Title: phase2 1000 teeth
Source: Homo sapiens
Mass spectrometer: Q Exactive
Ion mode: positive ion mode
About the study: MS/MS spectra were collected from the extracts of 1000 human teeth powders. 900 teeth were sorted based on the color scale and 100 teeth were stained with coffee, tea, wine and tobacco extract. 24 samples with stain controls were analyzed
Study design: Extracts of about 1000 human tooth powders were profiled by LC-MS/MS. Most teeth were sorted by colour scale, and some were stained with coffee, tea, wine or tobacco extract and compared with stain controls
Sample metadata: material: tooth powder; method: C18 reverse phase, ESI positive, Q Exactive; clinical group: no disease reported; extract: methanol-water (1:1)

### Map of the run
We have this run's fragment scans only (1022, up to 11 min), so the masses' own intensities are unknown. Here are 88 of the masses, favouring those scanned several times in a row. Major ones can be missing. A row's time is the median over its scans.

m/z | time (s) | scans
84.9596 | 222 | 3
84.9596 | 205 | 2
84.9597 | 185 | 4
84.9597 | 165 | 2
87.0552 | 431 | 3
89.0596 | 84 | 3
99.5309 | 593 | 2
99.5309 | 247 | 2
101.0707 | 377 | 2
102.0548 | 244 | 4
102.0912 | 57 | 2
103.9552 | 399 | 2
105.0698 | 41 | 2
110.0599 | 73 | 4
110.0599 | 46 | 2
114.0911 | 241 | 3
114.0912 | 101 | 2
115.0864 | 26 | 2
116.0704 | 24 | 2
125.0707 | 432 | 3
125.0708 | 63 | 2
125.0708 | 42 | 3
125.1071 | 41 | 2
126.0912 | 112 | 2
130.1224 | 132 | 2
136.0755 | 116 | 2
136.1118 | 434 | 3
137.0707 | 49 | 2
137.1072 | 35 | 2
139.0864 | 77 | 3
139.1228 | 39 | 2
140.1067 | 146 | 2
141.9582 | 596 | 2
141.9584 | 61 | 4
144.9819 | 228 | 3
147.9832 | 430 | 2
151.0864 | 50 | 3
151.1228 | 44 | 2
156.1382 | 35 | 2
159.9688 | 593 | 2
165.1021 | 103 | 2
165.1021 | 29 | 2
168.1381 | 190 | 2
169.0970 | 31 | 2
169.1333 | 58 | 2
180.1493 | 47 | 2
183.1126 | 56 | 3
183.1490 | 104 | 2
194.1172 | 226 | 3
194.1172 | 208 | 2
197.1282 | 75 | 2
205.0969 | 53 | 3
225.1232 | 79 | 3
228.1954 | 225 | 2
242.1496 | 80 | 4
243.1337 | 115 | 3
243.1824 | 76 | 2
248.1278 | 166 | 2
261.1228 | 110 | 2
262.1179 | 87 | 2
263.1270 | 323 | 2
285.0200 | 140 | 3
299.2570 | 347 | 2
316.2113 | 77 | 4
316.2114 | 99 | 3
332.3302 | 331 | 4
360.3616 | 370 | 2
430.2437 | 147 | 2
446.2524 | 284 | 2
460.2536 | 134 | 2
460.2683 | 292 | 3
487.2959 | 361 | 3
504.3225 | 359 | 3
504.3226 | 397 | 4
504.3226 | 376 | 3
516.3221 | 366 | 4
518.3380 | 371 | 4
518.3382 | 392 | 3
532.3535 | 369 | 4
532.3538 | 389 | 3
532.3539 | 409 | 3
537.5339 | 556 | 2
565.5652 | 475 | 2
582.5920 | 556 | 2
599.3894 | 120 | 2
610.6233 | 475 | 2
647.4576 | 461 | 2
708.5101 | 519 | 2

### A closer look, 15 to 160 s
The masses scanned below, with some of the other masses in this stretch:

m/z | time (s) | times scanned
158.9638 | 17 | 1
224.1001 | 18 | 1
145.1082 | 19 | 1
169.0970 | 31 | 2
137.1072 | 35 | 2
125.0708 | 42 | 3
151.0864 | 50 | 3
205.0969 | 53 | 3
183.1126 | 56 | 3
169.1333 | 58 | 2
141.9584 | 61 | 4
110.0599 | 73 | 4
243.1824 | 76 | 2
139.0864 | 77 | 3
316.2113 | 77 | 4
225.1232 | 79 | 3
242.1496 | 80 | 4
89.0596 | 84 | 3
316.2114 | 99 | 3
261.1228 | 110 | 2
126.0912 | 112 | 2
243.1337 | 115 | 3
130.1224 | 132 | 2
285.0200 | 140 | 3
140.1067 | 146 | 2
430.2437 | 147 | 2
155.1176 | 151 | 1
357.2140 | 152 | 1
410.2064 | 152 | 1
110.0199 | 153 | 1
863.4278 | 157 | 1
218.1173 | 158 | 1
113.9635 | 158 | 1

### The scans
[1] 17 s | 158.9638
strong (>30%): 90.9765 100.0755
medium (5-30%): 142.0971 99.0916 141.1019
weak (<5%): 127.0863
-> Unassigned.

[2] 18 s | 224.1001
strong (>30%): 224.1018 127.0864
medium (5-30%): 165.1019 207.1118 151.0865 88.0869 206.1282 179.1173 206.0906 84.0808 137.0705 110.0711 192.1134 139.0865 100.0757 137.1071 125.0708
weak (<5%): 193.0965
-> Tentative composition C8H15N3NaO3+. This ion alone may not settle the call.
Fragment ions: 224.1018 = C8H15N3NaO3+ precursor | 206.0906 = C8H13N3NaO2+ | 151.0865 = C8H11N2O+ | 139.0865 = C7H11N2O+ | 137.1071 = C8H13N2+ | 137.0705 = C7H9N2O+ | 127.0864 = C6H11N2O+ | 125.0708 = C6H9N2O+ | 110.0711 = C5H8N3+ | 100.0757 = C5H10NO+ | 88.0869 = C3H10N3+ | 84.0808 = C5H10N+

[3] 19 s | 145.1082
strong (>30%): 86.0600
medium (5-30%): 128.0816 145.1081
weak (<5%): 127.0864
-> [M+H]+ of C5H12N4O, probably 4-guanidinobutanamide, NC(=O)CCCN=C(N)N.
Ranked candidates for C5H12N4O [M+H]+: 4-guanidinobutanamide, NC(=O)CCCN=C(N)N 86% | 4-(hydrazinylmethylideneamino)butanamide, NN=CNCCCC(N)=O 4% | something else 10%
Fragment ions: 145.1081 = C5H13N4O+ precursor | 128.0816 = C5H10N3O+ | 86.0600 = C4H8NO+ (*CCCC(N)=O)

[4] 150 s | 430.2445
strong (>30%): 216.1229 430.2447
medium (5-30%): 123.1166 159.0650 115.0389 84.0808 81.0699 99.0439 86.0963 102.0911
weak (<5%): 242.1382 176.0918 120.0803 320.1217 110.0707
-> [M+H]+ of C21H35NO8, probably COC(=O)CCC(=O)OCCN1C(C)(C)CC(OC(=O)CCC(=O)OC)CC1(C)C.
Ranked candidates for C21H35NO8 [M+H]+: COC(=O)CCC(=O)OCCN1C(C)(C)CC(OC(=O)CCC(=O)OC)CC1(C)C 77% | something else 23%
Fragment ions: 430.2447 = C21H36NO8+ precursor | 216.1229 = C10H18NO4+ | 159.0650 = C7H11O4+ (*CCOC(=O)CCC(=O)OC) | 123.1166 = C9H15+ | 115.0389 = C5H7O3+ (*C(=O)CCC(=O)OC) | 102.0911 = C5H12NO+ | 99.0439 = C5H7O2+ | 86.0963 = C5H12N+ | 84.0808 = C5H10N+ tetrahydropyridinium (piperidine type) | 81.0699 = C6H9+

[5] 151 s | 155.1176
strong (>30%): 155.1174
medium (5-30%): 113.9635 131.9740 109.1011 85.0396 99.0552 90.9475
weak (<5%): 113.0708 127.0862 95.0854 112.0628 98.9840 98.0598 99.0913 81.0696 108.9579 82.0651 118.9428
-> Composition C8H15N2O+; not identified further. This ion alone may not settle the call.

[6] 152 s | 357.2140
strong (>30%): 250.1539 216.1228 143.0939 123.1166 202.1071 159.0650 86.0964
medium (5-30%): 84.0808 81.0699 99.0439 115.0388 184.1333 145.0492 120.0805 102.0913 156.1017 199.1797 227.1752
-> Tentative composition C19H30N2NaO3+. This ion alone may not settle the call.
Fragment ions: 227.1752 = C12H23N2O2+ | 216.1228 = C11H17N2NaO+• | 202.1071 = C10H15N2NaO+• | 199.1797 = C11H23N2O+ | 184.1333 = C10H18NO2+ | 159.0650 = C8H10NNaO+• | 156.1017 = C8H14NO2+ | 145.0492 = C7H8NNaO+• | 123.1166 = C9H15+ | 120.0805 = C8H10N+ | 115.0388 = C5H7O3+ | 102.0913 = C5H12NO+ | 99.0439 = C5H7O2+ | 86.0964 = C5H12N+ | 84.0808 = C5H10N+ | 81.0699 = C6H9+

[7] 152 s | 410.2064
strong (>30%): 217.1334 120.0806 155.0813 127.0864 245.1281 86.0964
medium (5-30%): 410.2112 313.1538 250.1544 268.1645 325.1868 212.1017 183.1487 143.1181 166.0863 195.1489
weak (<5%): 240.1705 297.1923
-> [M+H]+ of C23H27N3O4; a weak lead is Pro-Phe-Phe, O=C(O)C(Cc1ccccc1)NC(=O)C(Cc1ccccc1)NC(=O)C1CCCN1 or something close to it. Likely class: Carboxylic acids and derivatives.
Fragment ions: 410.2112 = C23H28N3O4+ precursor | 313.1538 = C18H21N2O3+ | 268.1645 = C13H22N3O3+ | 250.1544 = C13H20N3O2+ | 245.1281 = C14H17N2O2+ | 240.1705 = C12H22N3O2+ | 217.1334 = C13H17N2O+ | 212.1017 = C9H14N3O3+ | 195.1489 = C11H19N2O+ | 183.1487 = C10H19N2O+ | 166.0863 = C9H12NO2+ | 155.0813 = C7H11N2O2+ | 143.1181 = C7H15N2O+ | 127.0864 = C6H11N2O+ | 120.0806 = C8H10N+ | 86.0964 = C5H12N+

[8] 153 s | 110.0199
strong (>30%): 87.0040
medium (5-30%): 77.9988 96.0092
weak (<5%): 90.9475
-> Reads as inorganic or metal-containing ion.

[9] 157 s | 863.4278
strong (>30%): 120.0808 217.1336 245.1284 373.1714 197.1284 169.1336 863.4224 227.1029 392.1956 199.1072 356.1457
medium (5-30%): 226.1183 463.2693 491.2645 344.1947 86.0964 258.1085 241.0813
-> Fragments with one fitting formula: 169.1336 C9H17N2O+, 120.0808 C8H10N+, 86.0964 C5H12N+. Often a marker: 120.0808 (phenylalanine immonium), 86.0964 (leucine or isoleucine immonium); isomers are possible.

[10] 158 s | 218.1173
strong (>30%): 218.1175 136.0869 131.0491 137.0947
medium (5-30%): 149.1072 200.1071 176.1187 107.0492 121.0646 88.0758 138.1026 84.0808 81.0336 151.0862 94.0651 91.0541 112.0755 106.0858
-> Composition C13H16NO2+; not identified further. A better scan would help confirm this.
Ranked candidates for C13H15NO2 [M+H]+: 1-morpholin-4-yl-3-phenylprop-2-en-1-one, O=C(C=Cc1ccccc1)N1CCOCC1 41% | something else 59%
Fragment ions: 218.1175 = C13H16NO2+ precursor | 200.1071 = C13H14NO+ | 176.1187 = C12H16O+• | 131.0491 = C9H7O+ | 121.0646 = C8H9O+ | 112.0755 = C6H10NO+ | 107.0492 = C7H7O+ | 94.0651 = C6H8N+ | 91.0541 = C7H7+ | 88.0758 = C4H10NO+ | 84.0808 = C5H10N+ | 81.0336 = C5H5O+

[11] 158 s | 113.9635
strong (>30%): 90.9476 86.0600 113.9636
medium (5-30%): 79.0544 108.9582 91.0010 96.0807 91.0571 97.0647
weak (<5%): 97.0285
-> Unknown.

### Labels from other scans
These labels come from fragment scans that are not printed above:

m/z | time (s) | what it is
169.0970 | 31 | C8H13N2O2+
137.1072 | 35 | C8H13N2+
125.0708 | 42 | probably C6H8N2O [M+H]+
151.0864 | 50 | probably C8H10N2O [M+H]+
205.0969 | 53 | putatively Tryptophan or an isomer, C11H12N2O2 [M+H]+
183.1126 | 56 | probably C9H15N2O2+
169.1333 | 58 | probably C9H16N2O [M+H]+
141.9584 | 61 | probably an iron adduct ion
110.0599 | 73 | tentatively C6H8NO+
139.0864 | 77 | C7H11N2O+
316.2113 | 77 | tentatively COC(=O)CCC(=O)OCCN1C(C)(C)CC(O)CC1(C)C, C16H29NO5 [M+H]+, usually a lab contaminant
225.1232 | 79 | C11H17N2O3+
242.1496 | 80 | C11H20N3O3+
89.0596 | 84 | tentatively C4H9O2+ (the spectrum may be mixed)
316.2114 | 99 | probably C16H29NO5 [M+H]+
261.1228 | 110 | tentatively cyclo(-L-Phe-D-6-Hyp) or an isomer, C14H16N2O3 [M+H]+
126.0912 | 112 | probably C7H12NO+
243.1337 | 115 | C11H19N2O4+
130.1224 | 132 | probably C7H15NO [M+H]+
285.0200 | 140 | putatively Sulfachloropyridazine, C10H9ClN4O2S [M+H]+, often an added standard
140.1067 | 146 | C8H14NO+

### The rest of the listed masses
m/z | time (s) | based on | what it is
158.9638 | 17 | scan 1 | unknown
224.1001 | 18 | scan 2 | tentatively C8H15N3NaO3+
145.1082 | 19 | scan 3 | likely 4-guanidinobutanamide, C5H12N4O [M+H]+
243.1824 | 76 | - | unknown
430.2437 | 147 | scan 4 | likely COC(=O)CCC(=O)OCCN1C(C)(C)CC(OC(=O)CCC(=O)OC)CC1(C)C, C21H35NO8 [M+H]+, usually a lab contaminant
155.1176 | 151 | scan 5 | probably C8H15N2O+
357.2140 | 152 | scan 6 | tentatively C19H30N2NaO3+
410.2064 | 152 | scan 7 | tentatively Pro-Phe-Phe or an isomer, C23H27N3O4 [M+H]+
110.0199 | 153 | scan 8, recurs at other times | probably an inorganic or metal-containing ion (perhaps background, or a peak's tail)
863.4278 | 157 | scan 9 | unknown
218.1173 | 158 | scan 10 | probably C13H16NO2+
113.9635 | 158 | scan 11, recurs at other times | unknown (perhaps background, or a peak's tail)